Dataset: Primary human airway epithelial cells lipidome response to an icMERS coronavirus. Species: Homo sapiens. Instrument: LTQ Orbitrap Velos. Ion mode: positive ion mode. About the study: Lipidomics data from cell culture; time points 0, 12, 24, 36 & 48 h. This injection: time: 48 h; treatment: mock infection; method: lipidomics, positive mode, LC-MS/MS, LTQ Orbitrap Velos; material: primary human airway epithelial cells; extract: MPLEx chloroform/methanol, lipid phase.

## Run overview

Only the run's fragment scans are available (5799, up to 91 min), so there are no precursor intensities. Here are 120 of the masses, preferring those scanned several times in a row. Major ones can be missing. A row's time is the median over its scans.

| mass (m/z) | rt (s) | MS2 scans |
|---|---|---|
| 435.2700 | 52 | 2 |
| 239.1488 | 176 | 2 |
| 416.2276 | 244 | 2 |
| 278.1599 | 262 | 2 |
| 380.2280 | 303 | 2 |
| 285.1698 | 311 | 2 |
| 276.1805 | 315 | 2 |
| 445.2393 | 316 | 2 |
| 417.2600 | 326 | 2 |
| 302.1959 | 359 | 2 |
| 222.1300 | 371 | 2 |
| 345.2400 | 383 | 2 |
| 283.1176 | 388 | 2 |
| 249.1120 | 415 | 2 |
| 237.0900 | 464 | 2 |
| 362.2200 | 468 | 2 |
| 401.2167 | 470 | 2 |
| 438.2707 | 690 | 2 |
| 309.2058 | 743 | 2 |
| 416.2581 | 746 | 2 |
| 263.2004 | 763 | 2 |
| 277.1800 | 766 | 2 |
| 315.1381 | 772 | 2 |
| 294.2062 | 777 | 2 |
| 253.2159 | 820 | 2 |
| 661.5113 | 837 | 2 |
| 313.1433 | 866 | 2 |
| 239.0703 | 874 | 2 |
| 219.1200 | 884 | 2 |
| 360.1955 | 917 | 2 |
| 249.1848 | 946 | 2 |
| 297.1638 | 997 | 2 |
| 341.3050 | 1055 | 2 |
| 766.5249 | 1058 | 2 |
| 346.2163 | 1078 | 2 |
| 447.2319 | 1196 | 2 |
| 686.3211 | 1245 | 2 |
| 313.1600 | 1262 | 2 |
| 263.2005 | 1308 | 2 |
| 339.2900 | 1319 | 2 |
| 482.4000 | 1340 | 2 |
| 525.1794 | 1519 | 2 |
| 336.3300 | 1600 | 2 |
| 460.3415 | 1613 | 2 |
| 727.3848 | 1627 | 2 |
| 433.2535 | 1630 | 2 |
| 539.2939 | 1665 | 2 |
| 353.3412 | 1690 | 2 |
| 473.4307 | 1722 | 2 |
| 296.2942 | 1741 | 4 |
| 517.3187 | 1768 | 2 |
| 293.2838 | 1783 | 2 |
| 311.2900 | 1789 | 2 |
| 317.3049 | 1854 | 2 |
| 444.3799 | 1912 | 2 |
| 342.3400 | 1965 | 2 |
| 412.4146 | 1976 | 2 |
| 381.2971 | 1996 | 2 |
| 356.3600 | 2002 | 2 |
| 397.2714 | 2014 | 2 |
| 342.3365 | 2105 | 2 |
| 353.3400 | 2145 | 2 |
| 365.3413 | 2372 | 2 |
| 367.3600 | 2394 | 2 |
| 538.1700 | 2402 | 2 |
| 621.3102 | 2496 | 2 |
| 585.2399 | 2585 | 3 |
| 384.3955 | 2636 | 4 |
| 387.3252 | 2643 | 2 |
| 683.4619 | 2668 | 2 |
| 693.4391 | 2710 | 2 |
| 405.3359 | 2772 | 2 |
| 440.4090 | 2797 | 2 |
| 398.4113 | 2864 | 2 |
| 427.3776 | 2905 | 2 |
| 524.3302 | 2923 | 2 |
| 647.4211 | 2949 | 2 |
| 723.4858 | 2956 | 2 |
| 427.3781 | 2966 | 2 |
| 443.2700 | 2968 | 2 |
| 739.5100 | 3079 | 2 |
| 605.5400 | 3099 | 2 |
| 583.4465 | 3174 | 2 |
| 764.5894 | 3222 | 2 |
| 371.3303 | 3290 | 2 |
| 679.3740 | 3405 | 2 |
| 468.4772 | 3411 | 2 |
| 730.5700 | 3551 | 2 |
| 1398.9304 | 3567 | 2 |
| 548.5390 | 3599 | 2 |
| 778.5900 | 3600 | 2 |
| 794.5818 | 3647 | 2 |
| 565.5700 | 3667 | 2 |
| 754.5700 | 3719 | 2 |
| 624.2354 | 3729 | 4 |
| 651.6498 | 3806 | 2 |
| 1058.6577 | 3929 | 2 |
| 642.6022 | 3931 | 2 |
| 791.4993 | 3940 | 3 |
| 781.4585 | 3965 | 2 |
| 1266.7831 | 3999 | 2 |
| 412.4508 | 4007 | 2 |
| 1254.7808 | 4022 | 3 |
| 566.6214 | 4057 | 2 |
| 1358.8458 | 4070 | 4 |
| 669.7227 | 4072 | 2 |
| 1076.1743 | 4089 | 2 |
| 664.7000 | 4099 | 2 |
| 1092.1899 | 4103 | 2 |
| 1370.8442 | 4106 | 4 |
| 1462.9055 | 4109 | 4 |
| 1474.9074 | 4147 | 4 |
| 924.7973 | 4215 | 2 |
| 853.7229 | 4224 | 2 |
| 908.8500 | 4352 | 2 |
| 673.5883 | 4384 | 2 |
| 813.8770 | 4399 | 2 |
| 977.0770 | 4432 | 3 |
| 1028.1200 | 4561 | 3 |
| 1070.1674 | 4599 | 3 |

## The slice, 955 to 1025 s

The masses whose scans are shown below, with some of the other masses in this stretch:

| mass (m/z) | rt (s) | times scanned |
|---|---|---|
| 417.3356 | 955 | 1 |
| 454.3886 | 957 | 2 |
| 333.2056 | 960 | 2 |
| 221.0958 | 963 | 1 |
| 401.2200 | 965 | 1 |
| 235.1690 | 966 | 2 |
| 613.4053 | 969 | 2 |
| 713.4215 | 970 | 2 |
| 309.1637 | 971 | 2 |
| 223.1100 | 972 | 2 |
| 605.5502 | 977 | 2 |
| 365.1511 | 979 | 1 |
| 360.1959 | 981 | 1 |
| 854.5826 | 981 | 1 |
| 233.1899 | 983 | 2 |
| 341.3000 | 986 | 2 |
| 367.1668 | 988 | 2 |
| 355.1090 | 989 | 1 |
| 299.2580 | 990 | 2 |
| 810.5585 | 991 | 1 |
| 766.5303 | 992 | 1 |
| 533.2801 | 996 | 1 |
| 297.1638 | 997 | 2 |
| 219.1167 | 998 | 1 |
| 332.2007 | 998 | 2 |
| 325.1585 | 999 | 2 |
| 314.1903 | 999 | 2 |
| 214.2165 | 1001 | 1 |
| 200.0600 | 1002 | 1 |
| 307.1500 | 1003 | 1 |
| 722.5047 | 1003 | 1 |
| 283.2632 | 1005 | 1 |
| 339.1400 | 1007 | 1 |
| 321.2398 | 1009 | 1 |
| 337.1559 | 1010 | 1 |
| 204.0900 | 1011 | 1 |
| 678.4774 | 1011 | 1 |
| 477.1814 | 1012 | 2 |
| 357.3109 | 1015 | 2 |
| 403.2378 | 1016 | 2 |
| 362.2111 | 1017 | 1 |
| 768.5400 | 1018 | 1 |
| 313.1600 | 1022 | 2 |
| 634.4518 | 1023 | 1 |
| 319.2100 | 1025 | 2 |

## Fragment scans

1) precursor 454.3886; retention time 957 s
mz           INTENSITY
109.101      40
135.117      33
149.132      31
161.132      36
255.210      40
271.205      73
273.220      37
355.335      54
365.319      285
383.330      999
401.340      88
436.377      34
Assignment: Fragment formulas: 401.340 C27H45O2+, 383.330 C27H43O+, 365.319 C27H41+, 355.335 C26H43+, 109.101 C8H13+. The ion is best explained as C27H52NO4+.

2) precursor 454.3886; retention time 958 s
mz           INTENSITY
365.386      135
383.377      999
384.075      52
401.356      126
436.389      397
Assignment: Best ion formula, uncertain: C27H52NO4+. Estimated probability 0.51.

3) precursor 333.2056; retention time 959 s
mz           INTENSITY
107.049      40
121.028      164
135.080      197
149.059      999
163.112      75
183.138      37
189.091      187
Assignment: Assigned ions: 189.091 C12H13O2+, 149.059 C9H9O2+, 135.080 C9H11O+, 121.028 C7H5O2+. Ion formula C20H29O4+; adduct and structure open. Estimated probability 0.99.

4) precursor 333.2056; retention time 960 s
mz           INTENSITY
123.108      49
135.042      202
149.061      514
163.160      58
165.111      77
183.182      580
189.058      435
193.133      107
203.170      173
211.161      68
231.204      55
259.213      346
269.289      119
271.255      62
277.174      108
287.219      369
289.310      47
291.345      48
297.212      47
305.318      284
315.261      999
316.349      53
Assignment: Ion formula C20H29O4+; adduct and structure open. This scan alone may not settle the call. Some main peaks are unassigned, so the spectrum may be mixed.

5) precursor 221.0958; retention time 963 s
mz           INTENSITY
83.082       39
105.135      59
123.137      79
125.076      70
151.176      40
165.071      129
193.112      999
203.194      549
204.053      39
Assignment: Ion formula C16H13O+; adduct and structure open. This scan alone may not settle the call. Some main peaks are unassigned, so the spectrum may be mixed.

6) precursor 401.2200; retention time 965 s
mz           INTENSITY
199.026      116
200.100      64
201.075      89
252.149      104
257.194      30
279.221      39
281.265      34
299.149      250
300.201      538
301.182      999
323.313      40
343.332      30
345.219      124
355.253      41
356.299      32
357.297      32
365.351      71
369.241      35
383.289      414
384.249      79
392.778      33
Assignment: Tentatively doxapram, CCN1CC(CCN2CCOCC2)C(c2ccccc2)(c2ccccc2)C1=O (C24H30N2O2, [M+Na]+). Estimated probability 0.58.

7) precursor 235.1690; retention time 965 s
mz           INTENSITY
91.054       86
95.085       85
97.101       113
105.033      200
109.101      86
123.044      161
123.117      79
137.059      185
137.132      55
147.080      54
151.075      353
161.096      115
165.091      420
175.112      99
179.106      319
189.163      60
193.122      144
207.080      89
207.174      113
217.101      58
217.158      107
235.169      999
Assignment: Fragment formulas: 179.106 C11H15O2+, 165.091 C10H13O2+, 151.075 C9H11O2+. Ion formula C15H23O2+; adduct and structure open. Estimated probability 1.00.

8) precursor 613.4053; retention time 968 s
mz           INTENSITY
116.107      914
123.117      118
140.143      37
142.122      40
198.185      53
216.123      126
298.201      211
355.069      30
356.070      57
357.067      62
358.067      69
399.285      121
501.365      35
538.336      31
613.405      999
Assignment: Likely formula C32H56N2O9 ([M+H]+, ion C32H57N2O9+). This scan alone may not settle the call. Estimated probability 0.70.

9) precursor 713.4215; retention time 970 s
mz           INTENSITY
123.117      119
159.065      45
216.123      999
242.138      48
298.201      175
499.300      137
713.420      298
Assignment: Fragment formulas: 499.300 C25H43N2O8+, 298.201 C16H28NO4+, 216.123 C10H18NO4+. Best ion formula, uncertain: C36H61N2O12+. Estimated probability 0.67.

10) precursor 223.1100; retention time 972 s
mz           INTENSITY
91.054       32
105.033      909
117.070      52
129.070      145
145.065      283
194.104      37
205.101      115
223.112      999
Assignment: Fragment formulas: 205.101 C16H13+, 145.065 C10H9O+, 129.070 C10H9+, 117.070 C9H9+, 105.033 C7H5O+. Likely formula C16H14O ([M+H]+, ion C16H15O+). Estimated probability 0.86.
Candidates for C16H14O [M+H]+, with the chance of each: Dypnone, CC(=CC(=O)c1ccccc1)c1ccccc1, p=7% | 3-(4-methylphenyl)-1-phenylprop-2-en-1-one, Cc1ccc(C=CC(=O)c2ccccc2)cc1, p=7% | 3-cyclohepta-1,3,6-trien-1-yl-1-phenylprop-2-en-1-one, O=C(C=CC1=CC=CCC=C1)c1ccccc1, p=7% | 3-cyclohepta-1,4,6-trien-1-yl-1-phenylprop-2-en-1-one, O=C(C=CC1=CCC=CC=C1)c1ccccc1, p=3% | other, p=76%

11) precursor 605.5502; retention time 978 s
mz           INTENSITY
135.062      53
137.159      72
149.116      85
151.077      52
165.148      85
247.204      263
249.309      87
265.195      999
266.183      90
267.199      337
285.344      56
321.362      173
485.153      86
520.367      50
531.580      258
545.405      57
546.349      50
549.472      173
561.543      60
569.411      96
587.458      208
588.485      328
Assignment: Peaks explained: 265.195 C20H25+, 149.116 C7H17O3+. Best ion formula, uncertain: C39H73O4+.

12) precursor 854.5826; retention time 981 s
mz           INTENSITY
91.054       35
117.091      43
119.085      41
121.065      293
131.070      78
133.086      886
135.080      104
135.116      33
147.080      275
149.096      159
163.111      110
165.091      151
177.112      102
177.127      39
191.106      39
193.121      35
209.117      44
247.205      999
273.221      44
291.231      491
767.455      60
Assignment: Assigned product ions: 247.205 C17H27O+, 133.086 C6H13O3+. Tentatively CCCCCCCCCc1ccc(OCCOCCOCCOCCOCCOCCOCCOCCOCCOCCOCCOCCOCCOCCO)cc1 or a related isomer (C43H80O15, [M+NH4]+). Estimated probability 0.51. Likely class: Phenol ethers.
Candidates for C43H80O15 [M+NH4]+, with the chance of each: CCCCCCCCCc1ccc(OCCOCCOCCOCCOCCOCCOCCOCCOCCOCCOCCOCCOCCOCCO)cc1, p=23% | CCC(C)CCC(CC)c1ccc(OCCOCCOCCOCCOCCOCCOCCOCCOCCOCCOCCOCCOCCOCCO)cc1, p=4% | CCCCCCC(C)(C)c1ccc(OCCOCCOCCOCCOCCOCCOCCOCCOCCOCCOCCOCCOCCOCCO)cc1, p=3% | other, p=70%

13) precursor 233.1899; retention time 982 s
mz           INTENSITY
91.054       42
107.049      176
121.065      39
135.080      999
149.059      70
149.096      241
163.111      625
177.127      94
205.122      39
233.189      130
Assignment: Fragment formulas: 163.111 C11H15O+, 149.096 C10H13O+, 135.080 C9H11O+. Ion formula C16H25O+; adduct and structure open. Estimated probability 1.00.
Candidates for C16H24O [M+H]+, with the chance of each: 6-ethoxy-1,1,4,4-tetramethyl-2,3-dihydronaphthalene, CCOc1ccc2c(c1)C(C)(C)CCC2(C)C, p=6% | 3-ethyl-5,5,8,8-tetramethyl-6,7-dihydronaphthalen-2-ol, CCc1cc2c(cc1O)C(C)(C)CCC2(C)C, p=5% | other, p=89%

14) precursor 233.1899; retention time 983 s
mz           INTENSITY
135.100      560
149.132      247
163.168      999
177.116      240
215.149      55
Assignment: Ion formula C16H25O+; adduct and structure open. This scan alone may not settle the call. Some main peaks are unassigned, so the spectrum may be mixed.

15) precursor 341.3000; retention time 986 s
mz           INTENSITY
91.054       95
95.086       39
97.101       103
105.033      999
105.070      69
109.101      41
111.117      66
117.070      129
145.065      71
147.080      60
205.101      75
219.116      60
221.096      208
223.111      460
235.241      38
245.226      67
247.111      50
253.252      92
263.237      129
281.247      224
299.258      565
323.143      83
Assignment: Fragments with one fitting formula: 117.070 C9H9+, 111.117 C8H15+, 105.070 C8H9+, 97.101 C7H13+, 91.054 C7H7+. Formula: undetermined. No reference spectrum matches.

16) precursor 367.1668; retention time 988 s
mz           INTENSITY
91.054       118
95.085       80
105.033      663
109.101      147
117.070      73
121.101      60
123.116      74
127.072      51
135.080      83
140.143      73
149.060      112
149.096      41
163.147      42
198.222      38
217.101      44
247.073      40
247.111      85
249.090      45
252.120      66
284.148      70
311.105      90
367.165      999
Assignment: Neutral losses: C4H8 to 311.105. Fragment formulas: 247.111 C18H15O+, 149.060 C9H9O2+, 135.080 C9H11O+, 109.101 C8H13+, 105.033 C7H5O+, 91.054 C7H7+. Best ion formula, uncertain: C21H23N2O4+. Estimated probability 0.61.

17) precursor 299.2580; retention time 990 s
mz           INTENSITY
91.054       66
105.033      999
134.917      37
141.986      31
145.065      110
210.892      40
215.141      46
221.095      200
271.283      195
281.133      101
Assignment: Ion formula C18H35O3+; adduct and structure open. This ion alone may not settle the call.

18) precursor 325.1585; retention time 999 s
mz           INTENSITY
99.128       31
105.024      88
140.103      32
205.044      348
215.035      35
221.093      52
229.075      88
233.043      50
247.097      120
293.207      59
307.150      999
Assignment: Ion formula C24H21O+; adduct and structure open. This scan alone may not settle the call.

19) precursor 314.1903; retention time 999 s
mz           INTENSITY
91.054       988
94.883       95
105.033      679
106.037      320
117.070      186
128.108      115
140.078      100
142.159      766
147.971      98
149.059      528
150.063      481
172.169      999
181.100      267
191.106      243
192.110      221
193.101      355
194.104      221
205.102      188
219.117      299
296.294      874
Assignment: Best ion formula, uncertain: C23H24N+. This ion alone may not settle the call.

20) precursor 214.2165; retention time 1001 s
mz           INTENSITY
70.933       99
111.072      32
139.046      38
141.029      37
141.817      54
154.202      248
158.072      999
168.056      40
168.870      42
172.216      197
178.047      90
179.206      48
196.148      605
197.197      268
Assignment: Best ion formula, uncertain: C13H28NO+. This scan alone may not settle the call. Some main peaks are unassigned, so the spectrum may be mixed.

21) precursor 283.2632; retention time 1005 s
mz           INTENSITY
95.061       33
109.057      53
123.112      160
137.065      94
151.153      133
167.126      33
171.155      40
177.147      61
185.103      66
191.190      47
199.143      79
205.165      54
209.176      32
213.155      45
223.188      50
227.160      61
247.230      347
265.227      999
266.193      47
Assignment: Best ion formula, uncertain: C18H35O2+. This scan alone may not settle the call. Some main peaks are unassigned, so the spectrum may be mixed.

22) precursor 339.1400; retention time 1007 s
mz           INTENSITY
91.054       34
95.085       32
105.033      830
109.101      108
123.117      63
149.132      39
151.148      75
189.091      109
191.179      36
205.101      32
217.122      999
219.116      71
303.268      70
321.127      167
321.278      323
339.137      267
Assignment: Best ion formula, uncertain: C15H24NaO7+. The call may need more than this one scan. Estimated probability 0.58.

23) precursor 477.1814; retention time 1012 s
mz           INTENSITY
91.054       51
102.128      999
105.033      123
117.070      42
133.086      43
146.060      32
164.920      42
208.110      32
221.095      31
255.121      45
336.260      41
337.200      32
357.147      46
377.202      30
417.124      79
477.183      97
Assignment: Fragments with one fitting formula: 102.128 C6H16N+, 91.054 C7H7+. Formula: undetermined. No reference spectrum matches.

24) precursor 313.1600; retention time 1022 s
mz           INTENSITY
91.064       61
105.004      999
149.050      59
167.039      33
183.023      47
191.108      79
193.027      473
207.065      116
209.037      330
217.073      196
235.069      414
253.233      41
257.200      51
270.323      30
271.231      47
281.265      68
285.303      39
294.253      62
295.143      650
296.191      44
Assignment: Ion formula C23H21O+; adduct and structure open. This scan alone may not settle the call. Some main peaks are unassigned, so the spectrum may be mixed.

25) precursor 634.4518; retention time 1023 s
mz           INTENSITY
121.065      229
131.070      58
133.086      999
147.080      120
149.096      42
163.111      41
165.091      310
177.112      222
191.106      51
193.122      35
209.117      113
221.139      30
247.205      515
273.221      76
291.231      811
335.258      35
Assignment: Tentatively Nonoxynol-9, CCCCCCCCCc1ccc(OCCOCCOCCOCCOCCOCCOCCOCCOCCO)cc1 (C33H60O10, [M+NH4]+). Estimated probability 0.52. Likely class: Phenol ethers.
Candidates for C33H60O10 [M+NH4]+, with the chance of each: Nonoxynol-9, CCCCCCCCCc1ccc(OCCOCCOCCOCCOCCOCCOCCOCCOCCO)cc1, p=52% | CCC(C)CCC(CC)c1ccc(OCCOCCOCCOCCOCCOCCOCCOCCOCCO)cc1, p=7% | CCC(C)CC(C)(CC)c1ccc(OCCOCCOCCOCCOCCOCCOCCOCCOCCO)cc1, p=6% | CCCCCCC(C)(C)c1ccc(OCCOCCOCCOCCOCCOCCOCCOCCOCCO)cc1, p=5% | other, p=30%

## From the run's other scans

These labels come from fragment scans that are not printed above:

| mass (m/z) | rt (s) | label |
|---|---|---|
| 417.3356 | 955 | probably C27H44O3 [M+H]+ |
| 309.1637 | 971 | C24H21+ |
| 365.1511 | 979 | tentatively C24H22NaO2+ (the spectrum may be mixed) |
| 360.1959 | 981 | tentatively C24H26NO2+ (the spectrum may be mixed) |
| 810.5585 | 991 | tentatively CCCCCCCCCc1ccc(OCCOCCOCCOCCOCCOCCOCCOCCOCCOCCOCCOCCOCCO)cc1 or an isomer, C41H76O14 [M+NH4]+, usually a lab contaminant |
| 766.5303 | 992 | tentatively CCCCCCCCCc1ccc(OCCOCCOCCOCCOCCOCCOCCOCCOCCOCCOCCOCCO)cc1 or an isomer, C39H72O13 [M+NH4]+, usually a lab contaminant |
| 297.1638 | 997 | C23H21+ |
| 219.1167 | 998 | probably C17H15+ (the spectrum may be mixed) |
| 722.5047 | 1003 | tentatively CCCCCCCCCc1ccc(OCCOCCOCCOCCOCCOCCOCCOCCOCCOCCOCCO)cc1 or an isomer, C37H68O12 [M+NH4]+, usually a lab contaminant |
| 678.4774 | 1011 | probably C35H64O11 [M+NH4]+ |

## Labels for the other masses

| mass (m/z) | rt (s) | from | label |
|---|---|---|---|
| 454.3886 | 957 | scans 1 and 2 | C27H52NO4+ |
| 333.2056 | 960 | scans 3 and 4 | C20H29O4+ |
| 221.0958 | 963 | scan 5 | probably C16H13O+ (the spectrum may be mixed) |
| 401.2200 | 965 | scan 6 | tentatively doxapram, C24H30N2O2 [M+Na]+ |
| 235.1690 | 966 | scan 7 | C15H23O2+ |
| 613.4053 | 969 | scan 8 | probably C32H56N2O9 [M+H]+ |
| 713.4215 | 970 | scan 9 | tentatively C36H61N2O12+ |
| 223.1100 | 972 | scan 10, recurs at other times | probably C16H14O [M+H]+ (perhaps background, or a peak's tail) |
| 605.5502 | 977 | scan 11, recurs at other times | tentatively C39H73O4+ (perhaps background, or a peak's tail) |
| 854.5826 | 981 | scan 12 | tentatively CCCCCCCCCc1ccc(OCCOCCOCCOCCOCCOCCOCCOCCOCCOCCOCCOCCOCCOCCO)cc1 or an isomer, C43H80O15 [M+NH4]+, usually a lab contaminant |
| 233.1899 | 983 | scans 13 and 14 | C16H25O+ |
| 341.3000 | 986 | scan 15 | unknown |
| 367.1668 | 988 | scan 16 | tentatively C21H23N2O4+ |
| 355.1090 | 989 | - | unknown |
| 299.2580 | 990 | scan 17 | probably C18H35O3+ |
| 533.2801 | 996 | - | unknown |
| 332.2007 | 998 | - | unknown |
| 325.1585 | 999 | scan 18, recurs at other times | probably C24H21O+ (perhaps background, or a peak's tail) |
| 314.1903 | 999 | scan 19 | tentatively C23H24N+ |
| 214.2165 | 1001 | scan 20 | tentatively C13H28NO+ (the spectrum may be mixed) |
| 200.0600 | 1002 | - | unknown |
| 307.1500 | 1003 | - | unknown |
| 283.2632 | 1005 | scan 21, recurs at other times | tentatively C18H35O2+ (the spectrum may be mixed) (perhaps background, or a peak's tail) |
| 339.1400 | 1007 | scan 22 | tentatively C15H24NaO7+ |
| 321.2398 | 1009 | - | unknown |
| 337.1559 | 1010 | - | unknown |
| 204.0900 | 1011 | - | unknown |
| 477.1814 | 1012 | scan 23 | unknown |
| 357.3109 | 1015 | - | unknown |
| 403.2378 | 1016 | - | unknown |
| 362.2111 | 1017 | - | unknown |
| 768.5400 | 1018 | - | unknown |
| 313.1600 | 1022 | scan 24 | probably C23H21O+ (the spectrum may be mixed) |
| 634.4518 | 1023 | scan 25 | tentatively Nonoxynol-9, C33H60O10 [M+NH4]+, usually a lab contaminant |
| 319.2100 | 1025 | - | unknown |